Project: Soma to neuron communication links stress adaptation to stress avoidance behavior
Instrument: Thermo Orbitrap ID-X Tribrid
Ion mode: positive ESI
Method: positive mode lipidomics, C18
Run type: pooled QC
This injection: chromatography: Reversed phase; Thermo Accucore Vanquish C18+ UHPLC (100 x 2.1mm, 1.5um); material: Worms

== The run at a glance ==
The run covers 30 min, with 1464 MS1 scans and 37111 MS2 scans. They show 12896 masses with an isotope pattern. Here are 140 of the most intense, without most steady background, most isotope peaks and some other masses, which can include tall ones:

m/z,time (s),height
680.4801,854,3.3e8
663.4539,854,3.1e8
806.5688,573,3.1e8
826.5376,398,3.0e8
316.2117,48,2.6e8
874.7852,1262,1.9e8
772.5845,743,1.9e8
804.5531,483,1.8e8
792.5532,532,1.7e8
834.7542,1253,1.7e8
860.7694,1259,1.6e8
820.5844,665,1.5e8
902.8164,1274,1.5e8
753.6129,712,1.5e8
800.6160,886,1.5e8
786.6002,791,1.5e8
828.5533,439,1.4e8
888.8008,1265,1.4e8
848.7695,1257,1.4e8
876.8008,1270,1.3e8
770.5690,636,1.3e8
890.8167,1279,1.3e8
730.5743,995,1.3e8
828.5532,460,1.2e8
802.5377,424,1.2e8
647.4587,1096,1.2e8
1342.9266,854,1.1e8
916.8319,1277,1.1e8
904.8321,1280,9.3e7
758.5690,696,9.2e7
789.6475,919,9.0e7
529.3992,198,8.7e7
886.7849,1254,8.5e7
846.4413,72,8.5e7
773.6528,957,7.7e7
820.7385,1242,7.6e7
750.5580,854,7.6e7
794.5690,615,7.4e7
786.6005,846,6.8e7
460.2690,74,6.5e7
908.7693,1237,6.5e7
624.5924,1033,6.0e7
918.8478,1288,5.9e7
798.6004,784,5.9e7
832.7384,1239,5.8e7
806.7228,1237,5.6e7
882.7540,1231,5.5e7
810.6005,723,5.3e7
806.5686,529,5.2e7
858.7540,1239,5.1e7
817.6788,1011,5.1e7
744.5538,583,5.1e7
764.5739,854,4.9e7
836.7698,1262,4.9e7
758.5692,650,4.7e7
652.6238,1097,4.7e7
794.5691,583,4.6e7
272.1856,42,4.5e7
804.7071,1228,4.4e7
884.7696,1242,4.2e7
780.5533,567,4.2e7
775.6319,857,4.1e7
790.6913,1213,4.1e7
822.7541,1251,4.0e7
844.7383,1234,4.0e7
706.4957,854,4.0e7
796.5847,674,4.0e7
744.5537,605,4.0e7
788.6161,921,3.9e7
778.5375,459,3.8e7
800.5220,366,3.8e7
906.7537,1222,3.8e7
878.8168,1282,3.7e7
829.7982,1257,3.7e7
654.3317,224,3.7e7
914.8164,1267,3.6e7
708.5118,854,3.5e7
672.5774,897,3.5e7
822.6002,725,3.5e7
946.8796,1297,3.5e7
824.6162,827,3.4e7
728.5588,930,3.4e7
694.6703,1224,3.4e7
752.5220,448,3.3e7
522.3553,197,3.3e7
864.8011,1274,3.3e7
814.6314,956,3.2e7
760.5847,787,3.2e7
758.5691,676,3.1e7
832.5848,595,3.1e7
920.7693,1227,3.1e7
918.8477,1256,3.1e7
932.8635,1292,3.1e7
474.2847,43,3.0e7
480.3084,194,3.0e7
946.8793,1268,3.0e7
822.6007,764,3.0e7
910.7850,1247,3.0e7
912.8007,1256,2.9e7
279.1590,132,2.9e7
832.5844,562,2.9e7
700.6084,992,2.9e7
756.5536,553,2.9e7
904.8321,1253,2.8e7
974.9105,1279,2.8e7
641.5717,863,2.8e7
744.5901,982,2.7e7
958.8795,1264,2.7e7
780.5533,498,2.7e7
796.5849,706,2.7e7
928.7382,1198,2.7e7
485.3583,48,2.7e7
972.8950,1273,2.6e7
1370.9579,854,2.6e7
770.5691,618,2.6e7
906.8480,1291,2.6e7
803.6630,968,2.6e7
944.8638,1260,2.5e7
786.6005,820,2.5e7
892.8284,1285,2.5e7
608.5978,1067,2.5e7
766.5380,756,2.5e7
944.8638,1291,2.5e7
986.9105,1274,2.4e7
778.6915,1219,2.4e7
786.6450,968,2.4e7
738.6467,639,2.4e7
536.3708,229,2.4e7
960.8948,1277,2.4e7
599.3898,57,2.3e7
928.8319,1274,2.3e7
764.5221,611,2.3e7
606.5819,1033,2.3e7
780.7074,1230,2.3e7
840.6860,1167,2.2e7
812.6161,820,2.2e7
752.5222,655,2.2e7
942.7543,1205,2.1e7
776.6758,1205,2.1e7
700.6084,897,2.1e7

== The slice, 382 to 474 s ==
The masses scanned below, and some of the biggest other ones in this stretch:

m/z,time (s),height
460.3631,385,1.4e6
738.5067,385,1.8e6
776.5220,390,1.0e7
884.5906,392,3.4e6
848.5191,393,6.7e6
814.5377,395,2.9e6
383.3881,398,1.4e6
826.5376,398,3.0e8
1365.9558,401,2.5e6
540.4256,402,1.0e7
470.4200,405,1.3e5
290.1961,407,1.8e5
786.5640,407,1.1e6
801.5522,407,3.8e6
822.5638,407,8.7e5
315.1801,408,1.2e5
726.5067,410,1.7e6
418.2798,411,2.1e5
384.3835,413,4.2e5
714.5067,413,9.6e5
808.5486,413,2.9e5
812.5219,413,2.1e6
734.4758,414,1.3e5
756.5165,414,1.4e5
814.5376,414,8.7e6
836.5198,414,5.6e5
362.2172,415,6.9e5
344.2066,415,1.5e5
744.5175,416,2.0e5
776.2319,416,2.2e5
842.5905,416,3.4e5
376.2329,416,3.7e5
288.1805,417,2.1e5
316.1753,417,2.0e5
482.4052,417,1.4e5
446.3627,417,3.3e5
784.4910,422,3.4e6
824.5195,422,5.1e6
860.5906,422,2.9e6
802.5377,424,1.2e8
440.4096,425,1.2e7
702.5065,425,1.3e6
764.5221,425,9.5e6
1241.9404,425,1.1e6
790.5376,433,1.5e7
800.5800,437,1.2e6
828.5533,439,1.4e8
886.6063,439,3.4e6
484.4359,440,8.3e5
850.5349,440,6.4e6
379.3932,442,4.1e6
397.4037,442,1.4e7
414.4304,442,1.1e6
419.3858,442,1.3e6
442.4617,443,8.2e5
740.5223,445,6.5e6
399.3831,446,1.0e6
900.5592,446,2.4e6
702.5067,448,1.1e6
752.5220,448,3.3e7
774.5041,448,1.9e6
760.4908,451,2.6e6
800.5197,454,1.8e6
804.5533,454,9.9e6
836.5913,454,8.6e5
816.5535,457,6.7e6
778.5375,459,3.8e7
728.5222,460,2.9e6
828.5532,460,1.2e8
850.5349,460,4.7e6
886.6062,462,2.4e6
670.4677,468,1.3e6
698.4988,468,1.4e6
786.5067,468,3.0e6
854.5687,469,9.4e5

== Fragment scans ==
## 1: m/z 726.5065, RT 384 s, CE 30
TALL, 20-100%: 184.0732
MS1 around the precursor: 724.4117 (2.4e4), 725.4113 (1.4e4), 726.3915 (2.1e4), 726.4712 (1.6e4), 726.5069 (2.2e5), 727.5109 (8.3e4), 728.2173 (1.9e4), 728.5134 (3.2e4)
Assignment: phosphatidylcholine; PC 32:4; C40H72NO8P; [M+H]+. Only the total of carbons and double bonds is known.
Peak formulas, by exact mass:
184.0732 C5H15NO4P+

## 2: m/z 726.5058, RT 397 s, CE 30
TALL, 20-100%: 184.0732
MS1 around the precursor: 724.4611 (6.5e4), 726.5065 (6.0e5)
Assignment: Likely formula C40H72NO8P ([M+H]+, ion C40H73NO8P+). Estimated probability 1.00.
Peak formulas, by exact mass:
184.0732 C5H15NO4P+

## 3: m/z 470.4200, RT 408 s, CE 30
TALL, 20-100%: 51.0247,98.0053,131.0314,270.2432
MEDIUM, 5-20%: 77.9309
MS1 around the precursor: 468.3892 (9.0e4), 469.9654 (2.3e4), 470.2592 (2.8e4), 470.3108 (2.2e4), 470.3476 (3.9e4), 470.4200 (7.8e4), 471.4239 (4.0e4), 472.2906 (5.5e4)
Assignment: Composition C28H56NO4+; not identified further. Estimated probability 0.94.
Peak formulas, by exact mass:
270.2432 C16H32NO2+

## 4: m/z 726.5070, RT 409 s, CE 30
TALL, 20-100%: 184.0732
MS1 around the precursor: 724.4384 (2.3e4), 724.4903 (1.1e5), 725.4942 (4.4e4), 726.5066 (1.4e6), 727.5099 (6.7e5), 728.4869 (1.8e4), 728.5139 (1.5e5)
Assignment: Likely formula C40H72NO8P ([M+H]+, ion C40H73NO8P+). Estimated probability 0.96.
Peak formulas, by exact mass:
184.0732 C5H15NO4P+

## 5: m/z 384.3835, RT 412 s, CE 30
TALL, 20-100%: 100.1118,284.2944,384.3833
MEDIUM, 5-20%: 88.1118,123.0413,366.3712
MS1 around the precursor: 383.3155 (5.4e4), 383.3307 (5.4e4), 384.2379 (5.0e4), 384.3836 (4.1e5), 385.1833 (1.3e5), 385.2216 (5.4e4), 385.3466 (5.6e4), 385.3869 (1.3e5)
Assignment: Likely formula C24H49NO2 ([M+H]+, ion C24H50NO2+). Estimated probability 0.88. Likely class: Fatty Acyls.
Peak formulas, by exact mass:
88.1118 C5H14N+
100.1118 C6H14N+
284.2944 C18H38NO+ (loss of C6H12O)
384.3833 precursor

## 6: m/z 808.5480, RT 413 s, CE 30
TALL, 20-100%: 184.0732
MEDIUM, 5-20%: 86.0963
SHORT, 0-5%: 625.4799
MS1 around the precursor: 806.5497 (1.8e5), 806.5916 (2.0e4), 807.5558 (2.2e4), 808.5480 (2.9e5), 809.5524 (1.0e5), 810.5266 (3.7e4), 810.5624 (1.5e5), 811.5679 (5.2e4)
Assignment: Composition C43H80NNaO9P+; not identified further. This ion alone may not settle the call. Estimated probability 0.90.
Peak formulas, by exact mass:
86.0963 C5H12N+

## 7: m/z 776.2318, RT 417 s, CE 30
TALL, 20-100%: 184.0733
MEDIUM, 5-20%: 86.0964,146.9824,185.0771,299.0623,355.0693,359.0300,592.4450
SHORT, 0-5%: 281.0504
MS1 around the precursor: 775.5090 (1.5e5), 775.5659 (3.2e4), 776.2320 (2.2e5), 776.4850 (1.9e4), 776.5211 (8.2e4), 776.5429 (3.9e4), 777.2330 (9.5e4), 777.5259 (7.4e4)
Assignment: Likely siloxane background ion. This scan alone may not settle the call. Estimated probability 0.93. The spectrum may be mixed.

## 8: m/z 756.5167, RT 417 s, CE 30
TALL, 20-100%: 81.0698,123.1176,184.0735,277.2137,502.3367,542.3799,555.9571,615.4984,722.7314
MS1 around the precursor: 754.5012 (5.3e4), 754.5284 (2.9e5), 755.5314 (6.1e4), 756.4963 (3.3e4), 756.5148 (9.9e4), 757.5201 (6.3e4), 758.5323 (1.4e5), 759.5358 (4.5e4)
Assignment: Best ion formula, uncertain: C41H75NO9P+. Estimated probability 0.89. Likely class: Glycerophospholipids.
Peak formulas, by exact mass:
81.0698 C6H9+
184.0735 C5H15NO4P+
542.3799 C26H57NO8P+
615.4984 C39H67O5+ (loss of C2H8NO4P)

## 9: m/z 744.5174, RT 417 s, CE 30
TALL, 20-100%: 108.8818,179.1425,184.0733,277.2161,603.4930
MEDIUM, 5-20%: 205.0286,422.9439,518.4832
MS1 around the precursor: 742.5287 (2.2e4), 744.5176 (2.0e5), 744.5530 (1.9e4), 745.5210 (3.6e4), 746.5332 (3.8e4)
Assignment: Best ion formula, uncertain: C40H75NO9P+. Estimated probability 0.71. Likely class: Glycerophospholipids.
Peak formulas, by exact mass:
179.1425 C12H19O+
184.0733 C5H15NO4P+
277.2161 C18H29O2+

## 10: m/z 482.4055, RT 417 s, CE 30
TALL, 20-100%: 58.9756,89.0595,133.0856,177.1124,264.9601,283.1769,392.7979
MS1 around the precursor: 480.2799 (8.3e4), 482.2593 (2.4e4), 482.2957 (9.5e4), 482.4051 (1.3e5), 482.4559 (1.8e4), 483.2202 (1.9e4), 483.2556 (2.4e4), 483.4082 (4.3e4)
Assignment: Tentatively CCCCCCCCCCCCCOCCOCCOCCOCCOCCOCCO or a related isomer (C25H52O7, [M+NH4]+). Estimated probability 0.52. The spectrum may be mixed.
Chance of each structure for C25H52O7 [M+NH4]+:
CCCCCCCCCCCCCOCCOCCOCCOCCOCCOCCO, p=0.44
not listed, p=0.56

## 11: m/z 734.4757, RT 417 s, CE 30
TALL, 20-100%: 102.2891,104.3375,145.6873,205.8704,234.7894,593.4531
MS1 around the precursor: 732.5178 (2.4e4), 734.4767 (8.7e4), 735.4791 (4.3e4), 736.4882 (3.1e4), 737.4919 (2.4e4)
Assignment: Best ion formula, uncertain: C41H69NO8P+. Much of the strong signal is not assigned to this ion.

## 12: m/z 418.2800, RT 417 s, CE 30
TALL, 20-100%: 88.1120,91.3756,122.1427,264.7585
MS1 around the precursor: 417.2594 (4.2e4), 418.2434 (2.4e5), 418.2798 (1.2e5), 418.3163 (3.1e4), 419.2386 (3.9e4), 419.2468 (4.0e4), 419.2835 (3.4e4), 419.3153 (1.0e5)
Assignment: Best ion formula, uncertain: C21H40NO7+. This scan alone may not settle the call. Much of the strong signal is not assigned to this ion. The spectrum may be mixed.

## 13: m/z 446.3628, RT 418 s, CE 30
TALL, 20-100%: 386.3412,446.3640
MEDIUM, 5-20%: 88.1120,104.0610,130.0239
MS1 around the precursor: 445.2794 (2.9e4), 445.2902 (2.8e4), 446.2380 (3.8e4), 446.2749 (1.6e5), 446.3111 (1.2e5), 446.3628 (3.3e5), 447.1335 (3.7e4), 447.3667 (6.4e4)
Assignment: Composition C28H48NO3+; not identified further. Estimated probability 0.92.
Peak formulas, by exact mass:
88.1120 C5H14N+
386.3412 C26H44NO+ (loss of C2H4O2)
446.3640 precursor

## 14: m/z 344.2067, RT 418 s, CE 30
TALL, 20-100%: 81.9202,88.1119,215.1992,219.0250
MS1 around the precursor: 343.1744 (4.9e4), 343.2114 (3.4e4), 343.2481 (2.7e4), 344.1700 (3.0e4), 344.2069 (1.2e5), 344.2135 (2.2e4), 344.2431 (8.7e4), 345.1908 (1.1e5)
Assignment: Best ion formula, uncertain: C17H30NO6+. This ion alone may not settle the call. Estimated probability 0.85. The spectrum may be mixed.
Peak formulas, by exact mass:
88.1119 C5H14N+
215.1992 C13H27O2+ (loss of C4H3NO4)

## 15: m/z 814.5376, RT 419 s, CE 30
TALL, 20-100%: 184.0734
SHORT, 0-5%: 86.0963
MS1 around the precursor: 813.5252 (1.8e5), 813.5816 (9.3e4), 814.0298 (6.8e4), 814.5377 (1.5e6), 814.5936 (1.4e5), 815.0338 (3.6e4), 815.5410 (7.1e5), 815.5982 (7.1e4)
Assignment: Best ion formula, uncertain: C47H77NO8P+.
Peak formulas, by exact mass:
86.0963 C5H12N+
184.0734 C5H15NO4P+

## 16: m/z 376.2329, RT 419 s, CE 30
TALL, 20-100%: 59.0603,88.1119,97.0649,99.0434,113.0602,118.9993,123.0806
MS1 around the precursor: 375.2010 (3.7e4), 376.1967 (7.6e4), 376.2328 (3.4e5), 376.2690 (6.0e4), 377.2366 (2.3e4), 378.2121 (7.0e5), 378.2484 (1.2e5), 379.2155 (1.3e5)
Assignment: Best ion formula, uncertain: C18H34NO7+. Estimated probability 0.67.
Peak formulas, by exact mass:
88.1119 C5H14N+
97.0649 C6H9O+
99.0434 C5H7O2+
113.0602 C6H9O2+
123.0806 C8H11O+

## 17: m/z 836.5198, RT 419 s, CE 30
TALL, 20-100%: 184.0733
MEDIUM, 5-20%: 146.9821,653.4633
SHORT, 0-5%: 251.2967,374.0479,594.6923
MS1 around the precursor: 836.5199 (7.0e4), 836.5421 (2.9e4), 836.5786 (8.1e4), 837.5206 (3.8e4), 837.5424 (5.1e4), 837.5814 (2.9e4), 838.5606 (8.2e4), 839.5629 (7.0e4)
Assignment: A weak lead: PC 36:4;O, C44H80NO9P, [M+K]+. This ion alone may not settle the call. Estimated probability 0.64. The spectrum may be mixed.

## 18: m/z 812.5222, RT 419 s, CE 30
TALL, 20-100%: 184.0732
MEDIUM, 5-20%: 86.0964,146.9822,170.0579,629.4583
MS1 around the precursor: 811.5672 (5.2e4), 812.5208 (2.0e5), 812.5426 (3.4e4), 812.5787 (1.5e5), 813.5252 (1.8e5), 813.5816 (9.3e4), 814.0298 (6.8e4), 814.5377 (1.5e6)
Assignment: [M+H]+ of C47H74NO8P; probably CCC=CCC=CCC=CCC=CCC=CCCCC(=O)OCC(COP(=O)(O)OCCN(C)C)OC(=O)CCCC=CCC=CCC=CCC=CCC=CCC or a near isomer. Estimated probability 0.70. Likely class: Glycerophospholipids.
Peak formulas, by exact mass:
86.0964 C5H12N+
170.0579 C4H13NO4P+
184.0732 C5H15NO4P+

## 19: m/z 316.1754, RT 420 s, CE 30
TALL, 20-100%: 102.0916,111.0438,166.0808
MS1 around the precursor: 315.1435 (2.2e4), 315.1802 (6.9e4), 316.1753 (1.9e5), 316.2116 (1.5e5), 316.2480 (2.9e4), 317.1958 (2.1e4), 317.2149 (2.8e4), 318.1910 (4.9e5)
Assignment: Best ion formula, uncertain: C15H26NO6+. This scan alone may not settle the call. Estimated probability 0.86.
Peak formulas, by exact mass:
102.0916 C5H12NO+
111.0438 C6H7O2+

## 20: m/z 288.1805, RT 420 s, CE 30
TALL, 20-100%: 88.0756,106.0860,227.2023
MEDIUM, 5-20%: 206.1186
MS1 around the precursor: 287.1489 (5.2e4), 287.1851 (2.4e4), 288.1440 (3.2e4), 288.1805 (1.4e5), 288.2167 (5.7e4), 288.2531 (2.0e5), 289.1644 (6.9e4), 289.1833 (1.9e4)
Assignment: Composition C14H26NO5+; not identified further. This scan alone may not settle the call. Estimated probability 0.96. The spectrum may be mixed.
Peak formulas, by exact mass:
88.0756 C4H10NO+
106.0860 C4H12NO2+ (loss of C10H14O3)

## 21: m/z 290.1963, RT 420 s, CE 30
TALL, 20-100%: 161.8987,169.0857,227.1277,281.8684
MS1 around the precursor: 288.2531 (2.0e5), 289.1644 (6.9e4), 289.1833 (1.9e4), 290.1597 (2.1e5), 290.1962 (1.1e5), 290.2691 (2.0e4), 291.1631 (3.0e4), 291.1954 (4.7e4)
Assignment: Best ion formula, uncertain: C14H28NO5+. This scan alone may not settle the call. Much of the strong signal is not assigned to this ion. The spectrum may be mixed.

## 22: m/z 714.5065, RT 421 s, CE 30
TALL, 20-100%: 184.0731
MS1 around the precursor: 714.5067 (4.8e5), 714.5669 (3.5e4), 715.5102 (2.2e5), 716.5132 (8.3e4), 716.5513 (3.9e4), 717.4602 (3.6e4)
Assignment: Likely formula C39H72NO8P ([M+H]+, ion C39H73NO8P+). Estimated probability 0.88.
Peak formulas, by exact mass:
184.0731 C5H15NO4P+

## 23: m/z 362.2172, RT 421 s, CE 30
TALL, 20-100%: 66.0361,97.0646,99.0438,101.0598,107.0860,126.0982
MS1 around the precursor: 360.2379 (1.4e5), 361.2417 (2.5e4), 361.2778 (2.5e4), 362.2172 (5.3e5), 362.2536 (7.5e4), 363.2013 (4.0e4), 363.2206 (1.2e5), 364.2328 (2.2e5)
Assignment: Best ion formula, uncertain: C17H32NO7+. This scan alone may not settle the call. Estimated probability 0.83.
Chance of each structure for C17H28O7 [M+NH4]+:
[6-oxo-6-(2-prop-2-enoyloxyethoxy)hexyl] 6-hydroxyhexanoate, C=CC(=O)OCCOC(=O)CCCCCOC(=O)CCCCCO, p=0.13
not listed, p=0.87
Peak formulas, by exact mass:
97.0646 C6H9O+
99.0438 C5H7O2+
101.0598 C5H9O2+
107.0860 C8H11+

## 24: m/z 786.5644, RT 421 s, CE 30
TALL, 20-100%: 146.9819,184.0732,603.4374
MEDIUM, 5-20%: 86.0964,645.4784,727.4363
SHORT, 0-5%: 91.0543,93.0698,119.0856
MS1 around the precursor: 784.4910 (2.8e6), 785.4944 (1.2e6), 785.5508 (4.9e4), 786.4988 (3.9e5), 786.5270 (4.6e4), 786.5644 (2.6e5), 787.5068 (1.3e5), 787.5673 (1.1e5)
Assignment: Best ion formula, uncertain: C43H81NO9P+. The spectrum may be mixed.
Peak formulas, by exact mass:
86.0964 C5H12N+
91.0543 C7H7+
93.0698 C7H9+
119.0856 C9H11+
184.0732 C5H15NO4P+
603.4374 C33H64O7P+ (loss of C10H17NO2)

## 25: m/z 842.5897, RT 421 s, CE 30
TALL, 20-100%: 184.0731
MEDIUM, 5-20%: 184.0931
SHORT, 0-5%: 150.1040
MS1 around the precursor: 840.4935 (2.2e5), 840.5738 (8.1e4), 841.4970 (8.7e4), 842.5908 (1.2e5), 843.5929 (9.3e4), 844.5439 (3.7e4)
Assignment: Best ion formula, uncertain: C46H85NO10P+. Estimated probability 0.71.
Peak formulas, by exact mass:
184.0731 C5H15NO4P+

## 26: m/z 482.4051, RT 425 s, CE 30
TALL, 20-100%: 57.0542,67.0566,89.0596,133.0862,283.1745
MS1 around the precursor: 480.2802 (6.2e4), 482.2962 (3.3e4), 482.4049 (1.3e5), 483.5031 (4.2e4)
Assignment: Likely formula C25H52O7 ([M+NH4]+, ion C25H56NO7+). This scan alone may not settle the call. Estimated probability 0.92.
Peak formulas, by exact mass:
283.1745 C12H27O7+ (loss of C13H29N)

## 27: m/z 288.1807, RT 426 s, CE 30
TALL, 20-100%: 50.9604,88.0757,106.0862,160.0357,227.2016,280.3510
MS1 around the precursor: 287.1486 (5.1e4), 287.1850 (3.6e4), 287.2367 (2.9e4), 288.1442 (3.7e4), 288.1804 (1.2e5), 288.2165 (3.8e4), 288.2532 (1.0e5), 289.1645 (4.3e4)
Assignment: Best ion formula, uncertain: C14H26NO5+. This scan alone may not settle the call. Estimated probability 0.90. The spectrum may be mixed.
Peak formulas, by exact mass:
88.0757 C4H10NO+
106.0862 C4H12NO2+ (loss of C10H14O3)

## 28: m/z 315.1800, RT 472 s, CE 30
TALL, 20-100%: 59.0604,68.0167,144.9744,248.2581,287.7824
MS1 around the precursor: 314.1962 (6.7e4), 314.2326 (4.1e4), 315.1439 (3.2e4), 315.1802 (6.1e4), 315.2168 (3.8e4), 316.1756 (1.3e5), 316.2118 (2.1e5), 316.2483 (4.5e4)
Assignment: Best ion formula, uncertain: C16H27O6+. This ion alone may not settle the call. Much of the strong signal is not assigned to this ion. The spectrum may be mixed.

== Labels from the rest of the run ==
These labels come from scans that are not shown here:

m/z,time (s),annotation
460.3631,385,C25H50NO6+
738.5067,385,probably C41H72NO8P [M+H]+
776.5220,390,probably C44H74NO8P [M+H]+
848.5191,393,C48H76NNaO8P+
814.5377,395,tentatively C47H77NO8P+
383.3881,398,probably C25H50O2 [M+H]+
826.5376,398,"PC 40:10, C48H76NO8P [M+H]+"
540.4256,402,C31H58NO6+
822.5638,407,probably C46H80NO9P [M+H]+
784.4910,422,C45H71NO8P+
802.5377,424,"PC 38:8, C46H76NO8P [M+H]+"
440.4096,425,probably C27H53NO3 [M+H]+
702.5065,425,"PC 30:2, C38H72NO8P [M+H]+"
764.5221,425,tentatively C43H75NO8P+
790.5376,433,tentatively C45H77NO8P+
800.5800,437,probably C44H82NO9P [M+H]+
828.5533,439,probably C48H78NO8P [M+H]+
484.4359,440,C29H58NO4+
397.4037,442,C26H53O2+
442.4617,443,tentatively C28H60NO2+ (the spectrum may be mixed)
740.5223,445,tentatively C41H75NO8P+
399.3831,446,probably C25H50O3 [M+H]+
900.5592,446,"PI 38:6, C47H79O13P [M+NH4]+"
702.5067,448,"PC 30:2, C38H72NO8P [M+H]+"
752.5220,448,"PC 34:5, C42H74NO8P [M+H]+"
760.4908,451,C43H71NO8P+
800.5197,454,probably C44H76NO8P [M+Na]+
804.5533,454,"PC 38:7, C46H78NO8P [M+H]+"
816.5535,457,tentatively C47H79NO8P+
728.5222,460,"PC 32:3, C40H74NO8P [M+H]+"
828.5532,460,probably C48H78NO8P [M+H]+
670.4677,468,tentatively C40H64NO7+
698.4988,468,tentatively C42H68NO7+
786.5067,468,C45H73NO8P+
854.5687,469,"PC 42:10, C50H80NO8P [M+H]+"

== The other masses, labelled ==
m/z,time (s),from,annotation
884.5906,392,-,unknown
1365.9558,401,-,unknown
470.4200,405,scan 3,C28H56NO4+
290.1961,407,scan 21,tentatively C14H28NO5+ (the spectrum may be mixed)
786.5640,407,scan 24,tentatively C43H81NO9P+ (the spectrum may be mixed)
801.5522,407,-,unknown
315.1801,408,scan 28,tentatively C16H27O6+ (the spectrum may be mixed)
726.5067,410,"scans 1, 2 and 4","PC 32:4, C40H72NO8P [M+H]+"
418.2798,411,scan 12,tentatively C21H40NO7+ (the spectrum may be mixed)
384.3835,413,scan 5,probably C24H49NO2 [M+H]+
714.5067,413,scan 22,probably C39H72NO8P [M+H]+
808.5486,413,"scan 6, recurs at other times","probably C43H80NNaO9P+ (perhaps background, or a peak's tail)"
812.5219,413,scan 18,"likely CCC=CCC=CCC=CCC=CCC=CCCCC(=O)OCC(COP(=O)(O)OCCN(C)C)OC(=O)CCCC=CCC=CCC=CCC=CCC=CCC or an isomer, C47H74NO8P [M+H]+"
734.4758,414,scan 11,tentatively C41H69NO8P+ (the spectrum may be mixed)
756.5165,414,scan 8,tentatively C41H75NO9P+
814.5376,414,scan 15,tentatively C47H77NO8P+
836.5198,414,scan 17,"tentatively PC 36:4;O, C44H80NO9P [M+K]+ (the spectrum may be mixed)"
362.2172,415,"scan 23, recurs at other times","tentatively C17H32NO7+ (perhaps background, or a peak's tail)"
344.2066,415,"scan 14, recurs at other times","tentatively C17H30NO6+ (the spectrum may be mixed) (perhaps background, or a peak's tail)"
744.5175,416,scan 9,tentatively C40H75NO9P+
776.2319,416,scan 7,probably a siloxane background ion
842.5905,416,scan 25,tentatively C46H85NO10P+
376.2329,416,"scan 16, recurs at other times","tentatively C18H34NO7+ (perhaps background, or a peak's tail)"
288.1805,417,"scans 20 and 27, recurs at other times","probably C14H26NO5+ (the spectrum may be mixed) (perhaps background, or a peak's tail)"
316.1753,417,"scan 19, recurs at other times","tentatively C15H26NO6+ (perhaps background, or a peak's tail)"
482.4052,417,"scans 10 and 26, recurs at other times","tentatively CCCCCCCCCCCCCOCCOCCOCCOCCOCCOCCO or an isomer, C25H52O7 [M+NH4]+ (the spectrum may be mixed), usually a lab contaminant (perhaps background, or a peak's tail)"
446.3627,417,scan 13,C28H48NO3+
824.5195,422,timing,probably [M+Na]+ of the molecule that gives 802.5377 (PC 38:8)
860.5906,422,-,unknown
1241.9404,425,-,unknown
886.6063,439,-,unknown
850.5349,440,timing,probably [M+Na]+ of the molecule that gives 828.5533 (C48H78NO8P)
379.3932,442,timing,probably [M+H-H2O]+ of the molecule that gives 397.4037 (C26H52O2)
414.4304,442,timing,probably [M+NH4]+ of the molecule that gives 397.4037 (C26H52O2)
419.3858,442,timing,probably [M+Na]+ of the molecule that gives 397.4037 (C26H52O2)
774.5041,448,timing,probably [M+Na]+ of the molecule that gives 752.5220 (PC 34:5)
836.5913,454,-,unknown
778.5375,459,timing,probably [M+H]+ of the molecule that gives 800.5197 (C44H76NO8P)
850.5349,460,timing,probably [M+Na]+ of the molecule that gives 828.5532 (C48H78NO8P)
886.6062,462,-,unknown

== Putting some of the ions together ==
- At 424 s, 2 masses probably come from one molecule, PC 38:8 (C46H76NO8P): 802.5377 [M+H]+ and 824.5195 [M+Na]+.
- At 439 s, 2 masses probably come from one molecule, C48H78NO8P: 828.5533 [M+H]+ and 850.5349 [M+Na]+.
- At 442 s, 4 masses probably come from one molecule, C26H52O2: 397.4037 [M+H]+, 419.3858 [M+Na]+, 414.4304 [M+NH4]+ and 379.3932 [M+H-H2O]+.
- At 448 s, 2 masses probably come from one molecule, PC 34:5 (C42H74NO8P): 752.5220 [M+H]+ and 774.5041 [M+Na]+.
- At 454 s, 2 masses probably come from one molecule, C44H76NO8P: 800.5197 [M+Na]+ and 778.5375 [M+H]+.
- At 460 s, 2 masses probably come from one molecule, C48H78NO8P: 828.5532 [M+H]+ and 850.5349 [M+Na]+.